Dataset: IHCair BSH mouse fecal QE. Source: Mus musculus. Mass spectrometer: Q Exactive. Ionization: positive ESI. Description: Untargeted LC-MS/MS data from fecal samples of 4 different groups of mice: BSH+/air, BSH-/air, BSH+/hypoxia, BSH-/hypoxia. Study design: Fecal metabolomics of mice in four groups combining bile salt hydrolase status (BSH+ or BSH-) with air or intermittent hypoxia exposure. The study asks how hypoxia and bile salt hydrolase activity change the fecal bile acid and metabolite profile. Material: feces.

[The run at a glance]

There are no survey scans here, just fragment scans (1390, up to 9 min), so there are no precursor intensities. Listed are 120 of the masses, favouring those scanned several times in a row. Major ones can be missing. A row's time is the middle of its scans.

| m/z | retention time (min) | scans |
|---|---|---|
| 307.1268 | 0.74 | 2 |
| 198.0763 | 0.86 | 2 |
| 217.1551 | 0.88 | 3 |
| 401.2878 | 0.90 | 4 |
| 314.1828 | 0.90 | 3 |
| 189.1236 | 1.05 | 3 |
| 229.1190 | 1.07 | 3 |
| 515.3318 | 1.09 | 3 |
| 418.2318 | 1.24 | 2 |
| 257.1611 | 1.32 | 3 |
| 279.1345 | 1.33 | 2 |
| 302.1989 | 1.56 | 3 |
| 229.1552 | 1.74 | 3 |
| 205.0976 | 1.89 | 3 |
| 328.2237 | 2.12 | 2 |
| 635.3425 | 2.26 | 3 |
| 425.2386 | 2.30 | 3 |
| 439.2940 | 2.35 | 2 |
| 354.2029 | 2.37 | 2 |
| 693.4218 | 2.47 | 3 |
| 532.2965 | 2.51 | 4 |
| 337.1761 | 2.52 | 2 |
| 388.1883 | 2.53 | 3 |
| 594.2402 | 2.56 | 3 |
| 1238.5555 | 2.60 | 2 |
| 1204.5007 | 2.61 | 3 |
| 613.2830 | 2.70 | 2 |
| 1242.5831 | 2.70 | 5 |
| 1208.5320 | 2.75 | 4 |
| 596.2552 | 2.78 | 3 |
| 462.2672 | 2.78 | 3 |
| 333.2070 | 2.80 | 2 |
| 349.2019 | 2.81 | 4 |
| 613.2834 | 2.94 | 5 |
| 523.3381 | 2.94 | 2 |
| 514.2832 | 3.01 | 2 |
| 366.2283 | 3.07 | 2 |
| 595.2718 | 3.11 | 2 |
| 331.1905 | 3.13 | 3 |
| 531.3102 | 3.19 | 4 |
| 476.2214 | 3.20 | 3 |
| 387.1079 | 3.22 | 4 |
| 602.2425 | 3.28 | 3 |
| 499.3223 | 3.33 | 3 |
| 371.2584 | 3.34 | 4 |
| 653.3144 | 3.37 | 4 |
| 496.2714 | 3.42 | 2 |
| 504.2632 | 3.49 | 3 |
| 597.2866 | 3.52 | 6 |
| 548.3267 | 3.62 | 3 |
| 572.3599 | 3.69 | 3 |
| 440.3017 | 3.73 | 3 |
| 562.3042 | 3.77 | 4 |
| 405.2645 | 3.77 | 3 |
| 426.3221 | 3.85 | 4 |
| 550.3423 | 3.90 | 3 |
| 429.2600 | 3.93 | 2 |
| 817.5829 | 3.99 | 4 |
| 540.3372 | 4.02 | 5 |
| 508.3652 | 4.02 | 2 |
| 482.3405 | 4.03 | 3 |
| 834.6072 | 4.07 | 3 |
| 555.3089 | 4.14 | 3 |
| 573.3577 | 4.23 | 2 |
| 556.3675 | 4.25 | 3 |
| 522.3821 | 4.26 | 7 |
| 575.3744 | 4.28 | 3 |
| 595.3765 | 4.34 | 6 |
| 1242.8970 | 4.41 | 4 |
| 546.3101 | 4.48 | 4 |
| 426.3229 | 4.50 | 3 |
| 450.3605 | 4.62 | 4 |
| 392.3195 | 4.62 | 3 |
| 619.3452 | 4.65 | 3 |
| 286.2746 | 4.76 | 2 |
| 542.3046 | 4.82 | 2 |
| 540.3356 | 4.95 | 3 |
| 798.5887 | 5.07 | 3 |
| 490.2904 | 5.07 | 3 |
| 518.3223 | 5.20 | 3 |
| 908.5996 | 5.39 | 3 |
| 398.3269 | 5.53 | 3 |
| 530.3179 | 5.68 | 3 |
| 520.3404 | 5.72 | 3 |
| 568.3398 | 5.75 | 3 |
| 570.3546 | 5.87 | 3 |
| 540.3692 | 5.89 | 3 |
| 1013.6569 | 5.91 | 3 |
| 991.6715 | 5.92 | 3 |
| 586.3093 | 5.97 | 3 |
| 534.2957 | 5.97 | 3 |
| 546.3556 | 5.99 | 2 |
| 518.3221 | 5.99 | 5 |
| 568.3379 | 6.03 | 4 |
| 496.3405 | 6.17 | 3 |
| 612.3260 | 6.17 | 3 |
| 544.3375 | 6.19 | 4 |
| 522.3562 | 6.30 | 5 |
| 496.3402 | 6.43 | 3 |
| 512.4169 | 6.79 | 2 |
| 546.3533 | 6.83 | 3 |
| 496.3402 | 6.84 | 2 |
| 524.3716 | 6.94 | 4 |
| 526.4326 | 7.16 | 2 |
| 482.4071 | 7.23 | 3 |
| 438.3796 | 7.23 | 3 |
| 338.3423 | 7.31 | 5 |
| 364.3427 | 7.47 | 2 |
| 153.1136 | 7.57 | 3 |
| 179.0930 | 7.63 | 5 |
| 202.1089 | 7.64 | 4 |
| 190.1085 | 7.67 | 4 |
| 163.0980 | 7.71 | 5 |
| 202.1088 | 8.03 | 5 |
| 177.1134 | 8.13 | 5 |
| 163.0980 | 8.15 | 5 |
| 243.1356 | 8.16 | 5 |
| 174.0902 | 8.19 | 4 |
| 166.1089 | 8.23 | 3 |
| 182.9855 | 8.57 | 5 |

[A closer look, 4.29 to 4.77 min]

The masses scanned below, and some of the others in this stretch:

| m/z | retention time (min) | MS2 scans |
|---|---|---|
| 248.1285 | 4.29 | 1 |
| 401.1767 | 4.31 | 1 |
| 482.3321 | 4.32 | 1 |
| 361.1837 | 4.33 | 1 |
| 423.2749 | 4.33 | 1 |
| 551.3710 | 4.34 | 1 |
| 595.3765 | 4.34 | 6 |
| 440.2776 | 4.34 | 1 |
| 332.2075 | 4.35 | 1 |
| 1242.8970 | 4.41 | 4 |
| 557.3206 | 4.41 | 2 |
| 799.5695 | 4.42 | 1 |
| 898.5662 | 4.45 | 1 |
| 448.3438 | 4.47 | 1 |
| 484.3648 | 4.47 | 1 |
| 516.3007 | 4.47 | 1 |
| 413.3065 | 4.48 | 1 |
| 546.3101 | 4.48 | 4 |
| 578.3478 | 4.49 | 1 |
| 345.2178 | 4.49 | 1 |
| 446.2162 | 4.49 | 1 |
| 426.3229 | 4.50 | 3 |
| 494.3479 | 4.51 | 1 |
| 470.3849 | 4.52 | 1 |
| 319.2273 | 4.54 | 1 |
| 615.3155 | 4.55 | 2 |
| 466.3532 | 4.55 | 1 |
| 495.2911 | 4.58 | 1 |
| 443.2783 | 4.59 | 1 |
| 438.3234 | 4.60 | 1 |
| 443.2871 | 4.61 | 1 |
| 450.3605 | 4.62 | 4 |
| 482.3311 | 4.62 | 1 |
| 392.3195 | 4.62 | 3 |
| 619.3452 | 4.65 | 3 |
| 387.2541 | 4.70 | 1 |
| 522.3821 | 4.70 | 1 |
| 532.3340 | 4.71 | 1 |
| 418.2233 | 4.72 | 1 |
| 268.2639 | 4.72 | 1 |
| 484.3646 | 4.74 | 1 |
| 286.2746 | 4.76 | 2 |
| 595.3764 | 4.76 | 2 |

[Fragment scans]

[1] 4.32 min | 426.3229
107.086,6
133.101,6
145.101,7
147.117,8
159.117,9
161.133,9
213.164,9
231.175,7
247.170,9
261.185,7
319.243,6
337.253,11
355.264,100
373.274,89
[M+NH4]+ of C24H40O5, probably Muricholic acid, CC(CCC(=O)O)C1CCC2C3C(O)C(O)C4CC(O)CCC4(C)C3CCC12C. Estimated probability 0.71.
Candidates for C24H40O5 [M+NH4]+, with the chance of each:
  Muricholic acid, CC(CCC(=O)O)C1CCC2C3C(O)C(O)C4CC(O)CCC4(C)C3CCC12C: 71%
  CC(CCC(=O)O)C1CCC2C3C(O)CC4CC(O)CCC4(C)C3C(O)CC12C: 5%
  none of these: 24%
Peak assignments:
  373.274 C24H37O3+
  355.264 C24H35O2+
  337.253 C24H33O+
  231.175 C16H23O+
  213.164 C16H21+
  161.133 C12H17+
  159.117 C12H15+
  147.117 C11H15+
  145.101 C11H13+
  133.101 C10H13+
  107.086 C8H11+

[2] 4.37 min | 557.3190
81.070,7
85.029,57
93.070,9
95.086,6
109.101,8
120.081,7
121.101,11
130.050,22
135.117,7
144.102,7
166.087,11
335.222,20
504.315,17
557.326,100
Small ions: 144.102 C7H14NO2+, 135.117 C10H15+, 130.050 C5H8NO3+, 121.101 C9H13+, 120.081 C8H10N+, 109.101 C8H13+, 95.086 C7H11+, 93.070 C7H9+, 85.029 C4H5O2+, 81.070 C6H9+.

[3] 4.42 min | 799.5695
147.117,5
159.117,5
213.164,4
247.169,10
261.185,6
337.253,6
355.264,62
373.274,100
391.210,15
Ion formula probably C48H79O9+. This ion alone may not settle the call. Estimated probability 0.62.
Peak assignments:
  373.274 C24H37O3+
  355.264 C24H35O2+
  337.253 C24H33O+
  261.185 C17H25O2+
  247.169 C16H23O2+
  213.164 C16H21+
  159.117 C12H15+
  147.117 C11H15+

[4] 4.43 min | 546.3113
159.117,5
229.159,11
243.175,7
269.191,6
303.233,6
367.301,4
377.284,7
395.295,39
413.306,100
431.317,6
Ion formula probably C27H48NO8S+.

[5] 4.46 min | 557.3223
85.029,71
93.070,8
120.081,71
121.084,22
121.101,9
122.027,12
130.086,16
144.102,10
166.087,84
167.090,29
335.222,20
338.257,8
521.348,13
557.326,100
Small ions: 144.102 C7H14NO2+, 130.086 C6H12NO2+, 121.101 C9H13+, 120.081 C8H10N+, 93.070 C7H9+, 85.029 C4H5O2+. Often a marker: 120.081 (phenylalanine immonium); isomers are possible.

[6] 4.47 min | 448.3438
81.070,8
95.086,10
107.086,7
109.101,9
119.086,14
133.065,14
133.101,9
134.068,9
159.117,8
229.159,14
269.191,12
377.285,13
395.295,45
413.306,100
Tentatively CC(CCCC(C)C1CCC2C3C(O)CC4=CC(=O)CCC4(C)C3CCC12C)C(=O)O or a related isomer (C27H42O4, [M+NH4]+). Estimated probability 0.57. Likely class: Steroids and steroid derivatives.
Candidates for C27H42O4 [M+NH4]+, with the chance of each:
  CC(CCCC(C)C1CCC2C3C(O)CC4=CC(=O)CCC4(C)C3CCC12C)C(=O)O: 27%
  none of these: 73%
Peak assignments:
  413.306 C27H41O3+
  395.295 C27H39O2+
  377.285 C27H37O+
  229.159 C16H21O+
  159.117 C12H15+
  133.101 C10H13+
  133.065 C9H9O+
  119.086 C9H11+
  109.101 C8H13+
  107.086 C8H11+
  95.086 C7H11+
  81.070 C6H9+

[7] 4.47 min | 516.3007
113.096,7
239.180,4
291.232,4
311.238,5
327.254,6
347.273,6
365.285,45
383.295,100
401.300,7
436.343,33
Ion formula probably C26H46NO7S+.

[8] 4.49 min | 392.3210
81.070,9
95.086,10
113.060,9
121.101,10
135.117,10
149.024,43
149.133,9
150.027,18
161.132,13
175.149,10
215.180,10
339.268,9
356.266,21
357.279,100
Small ions: 161.132 C12H17+, 149.133 C11H17+, 135.117 C10H15+, 121.101 C9H13+, 113.060 C6H9O2+, 95.086 C7H11+, 81.070 C6H9+.

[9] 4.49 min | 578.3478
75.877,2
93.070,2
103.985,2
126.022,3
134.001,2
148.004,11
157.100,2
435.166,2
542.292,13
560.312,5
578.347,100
Composition C33H49NNaO6+; not identified further. This ion alone may not settle the call.

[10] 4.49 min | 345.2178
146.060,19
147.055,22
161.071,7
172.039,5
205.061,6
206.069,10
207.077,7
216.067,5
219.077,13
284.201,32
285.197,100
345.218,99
Ion C20H29N2O3+, likely [M+H]+ of C20H28N2O3; structure open. Estimated probability 0.86.
Peak assignments:
  345.218 C20H29N2O3+ precursor
  285.197 C18H25N2O+
  284.201 C19H26NO+
  219.077 C11H11N2O3+
  216.067 C12H10NO3+
  207.077 C10H11N2O3+
  205.061 C10H9N2O3+
  172.039 C10H6NO2+
  161.071 C9H9N2O+
  147.055 C8H7N2O+
  146.060 C9H8NO+

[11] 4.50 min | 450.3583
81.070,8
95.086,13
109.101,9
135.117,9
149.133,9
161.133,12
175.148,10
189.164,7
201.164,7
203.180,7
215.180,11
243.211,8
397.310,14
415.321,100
Composition C27H48NO4+; not identified further. Estimated probability 0.99. Likely class: Steroids and steroid derivatives.
Peak assignments:
  415.321 C27H43O3+
  397.310 C27H41O2+
  243.211 C18H27+
  215.180 C16H23+
  203.180 C15H23+
  201.164 C15H21+
  189.164 C14H21+
  175.148 C13H19+
  161.133 C12H17+
  149.133 C11H17+
  135.117 C10H15+
  109.101 C8H13+
  95.086 C7H11+
  81.070 C6H9+

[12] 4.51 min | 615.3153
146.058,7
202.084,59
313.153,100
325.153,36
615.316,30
[M+Na]+ of C33H44N4O6, probably Urobilinogen, CCC1=C(C)C(Cc2[nH]c(Cc3[nH]c(CC4NC(=O)C(C)=C4CC)c(C)c3CCC(=O)O)c(CCC(=O)O)c2C)NC1=O. Estimated probability 0.74.
Candidates for C33H44N4O6 [M+Na]+, with the chance of each:
  Urobilinogen, CCC1=C(C)C(Cc2[nH]c(Cc3[nH]c(CC4NC(=O)C(C)=C4CC)c(C)c3CCC(=O)O)c(CCC(=O)O)c2C)NC1=O: 74%
  CCC1=C(C)C(Cc2[nH]c(Cc3[nH]c(CC4NC(=O)C(CC)=C4C)c(C)c3CCC(=O)O)c(CCC(=O)O)c2C)NC1=O: 8%
  none of these: 18%
Peak assignments:
  615.316 C33H44N4NaO6+ precursor
  202.084 C10H13NNaO2+
  146.058 C7H9NNaO+

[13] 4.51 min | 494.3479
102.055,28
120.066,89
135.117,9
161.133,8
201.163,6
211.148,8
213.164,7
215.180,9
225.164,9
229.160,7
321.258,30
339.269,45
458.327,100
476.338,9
[M+H]+ of Thr-DCA (C28H47NO6); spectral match. CC(O)C(NC(=O)CCC(C)C1CCC2C3CCC4CC(O)CCC4(C)C3CC(O)C12C)C(=O)O Could also be Thr-HDCA (CC(O)C(NC(=O)CCC(C)C1CCC2C3CC(O)C4CC(O)CCC4(C)C3CCC12C)C(=O)O).
Peak assignments:
  476.338 C28H46NO5+
  458.327 C28H44NO4+
  229.160 C16H21O+
  225.164 C17H21+
  215.180 C16H23+
  213.164 C16H21+
  211.148 C16H19+
  201.163 C15H21+
  161.133 C12H17+
  135.117 C10H15+
  120.066 C4H10NO3+
  102.055 C4H8NO2+

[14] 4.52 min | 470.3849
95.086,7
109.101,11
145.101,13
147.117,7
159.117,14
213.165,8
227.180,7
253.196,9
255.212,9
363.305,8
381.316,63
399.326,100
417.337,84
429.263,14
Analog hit: trihydroxycholestanoic acid | CC(CCCC(C)C1CCC2C3C(O)CC4CC(O)CCC4(C)C3CC(O)C12C)C(=O)O | [M+NH4]+ | delta +2.0157 | +H2. 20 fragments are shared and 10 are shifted. Formula C27H48O5, [M+NH4]+. Suggests two more hydrogens (a reduced form). The link is tentative.
Peak assignments:
  417.337 C27H45O3+
  399.326 C27H43O2+
  381.316 C27H41O+
  255.212 C19H27+
  253.196 C19H25+
  227.180 C17H23+
  213.165 C16H21+
  159.117 C12H15+
  147.117 C11H15+
  145.101 C11H13+
  109.101 C8H13+
  95.086 C7H11+

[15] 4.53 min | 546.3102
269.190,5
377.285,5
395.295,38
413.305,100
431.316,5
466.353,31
Ion formula probably C27H48NO8S+.

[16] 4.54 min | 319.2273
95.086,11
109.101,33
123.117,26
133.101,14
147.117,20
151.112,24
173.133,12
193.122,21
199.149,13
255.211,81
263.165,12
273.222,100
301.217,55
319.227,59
Composition C20H31O3+; not identified further. Estimated probability 1.00.
Peak assignments:
  319.227 C20H31O3+ precursor
  301.217 C20H29O2+
  273.222 C19H29O+
  263.165 C16H23O3+
  255.211 C19H27+
  199.149 C15H19+
  193.122 C12H17O2+
  173.133 C13H17+
  151.112 C10H15O+
  147.117 C11H15+
  133.101 C10H13+
  123.117 C9H15+
  109.101 C8H13+
  95.086 C7H11+

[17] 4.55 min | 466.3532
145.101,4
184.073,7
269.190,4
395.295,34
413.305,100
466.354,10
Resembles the [M+NH4]+ spectrum of trihydroxycholestanoic acid (CC(CCCC(C)C1CCC2C3C(O)CC4CC(O)CCC4(C)C3CC(O)C12C)C(=O)O, m/z 468.3684); the precursor differs by -H2. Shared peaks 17, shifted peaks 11. That gives C27H44O5 ([M+NH4]+). Probably two fewer hydrogens (one more ring or double bond); the site is not known. The link is tentative.
Peak assignments:
  466.354 C27H48NO5+ precursor
  413.305 C27H41O3+
  395.295 C27H39O2+
  145.101 C11H13+

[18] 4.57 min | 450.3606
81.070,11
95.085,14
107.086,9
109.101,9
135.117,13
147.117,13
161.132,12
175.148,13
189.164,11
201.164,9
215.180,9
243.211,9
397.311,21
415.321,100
Ion C27H48NO4+, likely [M+NH4]+ of C27H44O4; structure open. Estimated probability 0.79.
Peak assignments:
  415.321 C27H43O3+
  397.311 C27H41O2+
  243.211 C18H27+
  215.180 C16H23+
  201.164 C15H21+
  189.164 C14H21+
  175.148 C13H19+
  161.132 C12H17+
  147.117 C11H15+
  135.117 C10H15+
  109.101 C8H13+
  107.086 C8H11+
  95.085 C7H11+
  81.070 C6H9+

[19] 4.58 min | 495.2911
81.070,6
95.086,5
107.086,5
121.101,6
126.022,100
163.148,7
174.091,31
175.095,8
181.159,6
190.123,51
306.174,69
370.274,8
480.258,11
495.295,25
Small ions: 163.148 C12H19+, 121.101 C9H13+, 107.086 C8H11+, 81.070 C6H9+.

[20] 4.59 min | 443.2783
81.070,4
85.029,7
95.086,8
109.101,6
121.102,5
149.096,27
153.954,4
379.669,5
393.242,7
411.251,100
Losses from the precursor: CH4O to 411.251. Small ions: 109.101 C8H13+, 95.086 C7H11+, 85.029 C4H5O2+.

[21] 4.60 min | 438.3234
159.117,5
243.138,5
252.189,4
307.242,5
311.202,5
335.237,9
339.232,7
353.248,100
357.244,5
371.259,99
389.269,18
Ion formula probably C25H44NO5+. The call may need more than this one scan. Estimated probability 0.52.
Peak assignments:
  389.269 C24H37O4+
  371.259 C24H35O3+
  357.244 C23H33O3+
  353.248 C24H33O2+
  339.232 C23H31O2+
  335.237 C24H31O+
  307.242 C23H31+
  159.117 C12H15+

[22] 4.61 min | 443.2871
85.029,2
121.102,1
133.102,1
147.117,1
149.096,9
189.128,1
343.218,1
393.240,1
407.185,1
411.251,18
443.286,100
Formula candidates: C21H39N4O6+, score 0.24. Small ions: 149.096 C10H13O+, 133.102 C10H13+, 121.102 C9H13+, 85.029 C4H5O2+.

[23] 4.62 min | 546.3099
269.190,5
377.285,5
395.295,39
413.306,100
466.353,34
Ion formula probably C27H48NO8S+.

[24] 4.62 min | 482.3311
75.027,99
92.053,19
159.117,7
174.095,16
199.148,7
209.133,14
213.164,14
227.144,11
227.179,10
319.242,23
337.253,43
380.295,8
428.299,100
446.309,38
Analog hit: Met-CA | CSCCC(NC(=O)CCC(C)C1CCC2C3C(O)CC4CC(O)CCC4(C)C3CC(O)C12C)C(=O)O | [M+H]+ | delta -58.0055 | -C2H2O2. (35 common, 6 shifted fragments) Ion C27H48NO4S+, neutral C27H47NO4S. The scaffold is a hypothesis.
Peak assignments:
  446.309 C27H44NO2S+
  428.299 C27H42NOS+
  380.295 C26H38NO+
  337.253 C24H33O+
  319.242 C24H31+
  227.179 C17H23+
  227.144 C16H19O+
  213.164 C16H21+
  209.133 C16H17+
  199.148 C15H19+
  174.095 C8H16NOS+
  159.117 C12H15+
  92.053 C3H10NS+
  75.027 C3H7S+

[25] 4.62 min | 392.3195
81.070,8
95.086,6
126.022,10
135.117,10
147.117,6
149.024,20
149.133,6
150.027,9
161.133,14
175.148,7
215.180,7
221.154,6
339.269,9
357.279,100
Small ions: 161.133 C12H17+, 149.133 C11H17+, 147.117 C11H15+, 135.117 C10H15+, 95.086 C7H11+, 81.070 C6H9+.

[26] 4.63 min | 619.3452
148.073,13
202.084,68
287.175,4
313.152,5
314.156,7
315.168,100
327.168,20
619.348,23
[M+Na]+ of C33H48N4O6, probably Stercobilinogen, CCC1C(=O)NC(Cc2[nH]c(Cc3[nH]c(CC4NC(=O)C(C)C4CC)c(C)c3CCC(=O)O)c(CCC(=O)O)c2C)C1C. Estimated probability 0.76.
Candidates for C33H48N4O6 [M+Na]+, with the chance of each:
  Stercobilinogen, CCC1C(=O)NC(Cc2[nH]c(Cc3[nH]c(CC4NC(=O)C(C)C4CC)c(C)c3CCC(=O)O)c(CCC(=O)O)c2C)C1C: 76%
  none of these: 24%
Peak assignments:
  619.348 C33H48N4NaO6+ precursor
  315.168 C16H24N2NaO3+
  314.156 C22H20NO+
  287.175 C17H23N2O2+
  202.084 C10H13NNaO2+
  148.073 C7H11NNaO+

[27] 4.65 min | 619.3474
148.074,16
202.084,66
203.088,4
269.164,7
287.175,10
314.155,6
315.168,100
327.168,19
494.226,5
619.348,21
[M+Na]+ of C33H48N4O6, probably Stercobilinogen, CCC1C(=O)NC(Cc2[nH]c(Cc3[nH]c(CC4NC(=O)C(C)C4CC)c(C)c3CCC(=O)O)c(CCC(=O)O)c2C)C1C. Estimated probability 0.75.
Candidates for C33H48N4O6 [M+Na]+, with the chance of each:
  Stercobilinogen, CCC1C(=O)NC(Cc2[nH]c(Cc3[nH]c(CC4NC(=O)C(C)C4CC)c(C)c3CCC(=O)O)c(CCC(=O)O)c2C)C1C: 75%
  none of these: 25%
Peak assignments:
  619.348 C33H48N4NaO6+ precursor
  494.226 C25H33N3NaO6+
  315.168 C16H24N2NaO3+
  314.155 C22H20NO+
  287.175 C17H23N2O2+
  202.084 C10H13NNaO2+
  148.074 C7H11NNaO+

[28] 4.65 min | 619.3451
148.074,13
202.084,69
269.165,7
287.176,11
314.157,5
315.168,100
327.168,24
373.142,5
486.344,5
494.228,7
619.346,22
[M+Na]+ of C33H48N4O6, probably Stercobilinogen, CCC1C(=O)NC(Cc2[nH]c(Cc3[nH]c(CC4NC(=O)C(C)C4CC)c(C)c3CCC(=O)O)c(CCC(=O)O)c2C)C1C. Estimated probability 0.75.
Candidates for C33H48N4O6 [M+Na]+, with the chance of each:
  Stercobilinogen, CCC1C(=O)NC(Cc2[nH]c(Cc3[nH]c(CC4NC(=O)C(C)C4CC)c(C)c3CCC(=O)O)c(CCC(=O)O)c2C)C1C: 75%
  none of these: 25%
Peak assignments:
  619.346 C33H48N4NaO6+ precursor
  373.142 C22H22NaO4+
  315.168 C16H24N2NaO3+
  287.176 C17H23N2O2+
  269.165 C17H21N2O+
  202.084 C10H13NNaO2+
  148.074 C7H11NNaO+

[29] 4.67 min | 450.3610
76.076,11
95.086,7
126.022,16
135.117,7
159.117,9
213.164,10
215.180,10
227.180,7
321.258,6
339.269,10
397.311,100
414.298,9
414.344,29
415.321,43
Ion C27H48NO4+, likely [M+NH4]+ of C27H44O4; structure open. Estimated probability 0.86. Likely class: Steroids and steroid derivatives.
Candidates for C27H44O4 [M+NH4]+, with the chance of each:
  3beta,7alpha-Dihydroxy-5-cholestenoate, CC(CCCC(C)C1CCC2C3C(O)C=C4CC(O)CCC4(C)C3CCC12C)C(=O)O: 17%
  CC(CCCC(C)C1CCC2C3=CCC4CC(O)CCC4(C)C3CC(O)C21C)C(=O)O (in silico): 3%
  none of these: 80%
Peak assignments:
  415.321 C27H43O3+
  397.311 C27H41O2+
  339.269 C24H35O+
  321.258 C24H33+
  227.180 C17H23+
  215.180 C16H23+
  213.164 C16H21+
  159.117 C12H15+
  135.117 C10H15+
  95.086 C7H11+

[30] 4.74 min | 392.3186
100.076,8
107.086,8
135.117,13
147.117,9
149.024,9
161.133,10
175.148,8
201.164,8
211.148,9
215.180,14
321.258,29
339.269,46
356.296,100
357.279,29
Precursor ion composition C24H42NO3+; no structure assigned.
Peak assignments:
  357.279 C24H37O2+
  356.296 C24H38NO+
  339.269 C24H35O+
  321.258 C24H33+
  215.180 C16H23+
  211.148 C16H19+
  201.164 C15H21+
  175.148 C13H19+
  161.133 C12H17+
  149.024 C8H5O3+
  147.117 C11H15+
  135.117 C10H15+
  107.086 C8H11+
  100.076 C5H10NO+

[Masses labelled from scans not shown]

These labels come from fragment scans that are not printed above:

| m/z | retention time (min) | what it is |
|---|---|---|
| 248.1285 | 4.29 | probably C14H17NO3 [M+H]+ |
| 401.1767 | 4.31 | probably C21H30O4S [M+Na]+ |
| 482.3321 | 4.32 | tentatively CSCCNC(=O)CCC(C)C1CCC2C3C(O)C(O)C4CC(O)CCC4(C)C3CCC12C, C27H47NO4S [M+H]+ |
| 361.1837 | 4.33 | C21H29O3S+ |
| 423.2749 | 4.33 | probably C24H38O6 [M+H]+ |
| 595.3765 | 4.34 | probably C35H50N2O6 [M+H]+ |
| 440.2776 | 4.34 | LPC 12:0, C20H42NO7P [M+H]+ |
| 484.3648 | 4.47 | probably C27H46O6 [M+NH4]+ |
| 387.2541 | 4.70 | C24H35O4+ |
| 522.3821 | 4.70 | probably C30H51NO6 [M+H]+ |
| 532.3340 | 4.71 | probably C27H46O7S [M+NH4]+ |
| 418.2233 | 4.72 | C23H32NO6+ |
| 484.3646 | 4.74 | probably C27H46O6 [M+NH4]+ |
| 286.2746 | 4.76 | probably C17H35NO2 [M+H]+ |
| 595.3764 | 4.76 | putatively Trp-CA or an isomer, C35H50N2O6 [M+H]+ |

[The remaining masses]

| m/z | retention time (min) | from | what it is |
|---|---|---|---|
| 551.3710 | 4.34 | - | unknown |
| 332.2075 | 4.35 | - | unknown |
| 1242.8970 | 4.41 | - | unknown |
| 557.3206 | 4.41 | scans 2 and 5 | unknown |
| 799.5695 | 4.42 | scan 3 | tentatively C48H79O9+ |
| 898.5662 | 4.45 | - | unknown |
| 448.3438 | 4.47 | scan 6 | tentatively CC(CCCC(C)C1CCC2C3C(O)CC4=CC(=O)CCC4(C)C3CCC12C)C(=O)O or an isomer, C27H42O4 [M+NH4]+ |
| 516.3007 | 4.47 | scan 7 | tentatively C26H46NO7S+ |
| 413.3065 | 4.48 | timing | probably [M+H-H2O]+ of the molecule that gives 448.3438 (C27H42O4) |
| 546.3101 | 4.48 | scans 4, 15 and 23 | tentatively C27H48NO8S+ |
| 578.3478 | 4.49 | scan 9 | probably C33H49NNaO6+ |
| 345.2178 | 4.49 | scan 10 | probably C20H28N2O3 [M+H]+ |
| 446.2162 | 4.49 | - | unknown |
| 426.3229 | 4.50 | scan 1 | likely Muricholic acid, C24H40O5 [M+NH4]+ |
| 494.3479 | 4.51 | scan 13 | putatively Thr-DCA or an isomer, C28H47NO6 [M+H]+ |
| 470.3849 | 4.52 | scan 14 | probably C27H48O5 [M+NH4]+ |
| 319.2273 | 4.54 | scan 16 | C20H31O3+ |
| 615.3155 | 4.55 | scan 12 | likely Urobilinogen, C33H44N4O6 [M+Na]+ |
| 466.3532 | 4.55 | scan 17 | probably C27H44O5 [M+NH4]+ |
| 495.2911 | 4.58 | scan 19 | unknown |
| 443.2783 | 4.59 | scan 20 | unknown |
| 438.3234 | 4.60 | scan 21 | tentatively C25H44NO5+ |
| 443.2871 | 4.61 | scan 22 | unknown |
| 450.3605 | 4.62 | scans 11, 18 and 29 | probably C27H44O4 [M+NH4]+ |
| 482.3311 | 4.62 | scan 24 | probably C27H47NO4S [M+H]+ |
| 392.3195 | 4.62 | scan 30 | C24H42NO3+ |
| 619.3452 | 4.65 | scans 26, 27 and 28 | likely Stercobilinogen, C33H48N4O6 [M+Na]+ |
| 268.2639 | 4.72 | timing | probably [M+H-H2O]+ of the molecule that gives 286.2746 (C17H35NO2) |

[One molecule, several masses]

- At 4.47 min, 2 masses probably come from one molecule, tentatively CC(CCCC(C)C1CCC2C3C(O)CC4=CC(=O)CCC4(C)C3CCC12C)C(=O)O or an isomer (C27H42O4): 448.3438 [M+NH4]+ and 413.3065 [M+H-H2O]+.
- At 4.76 min, 2 masses probably come from one molecule, C17H35NO2: 286.2746 [M+H]+ and 268.2639 [M+H-H2O]+.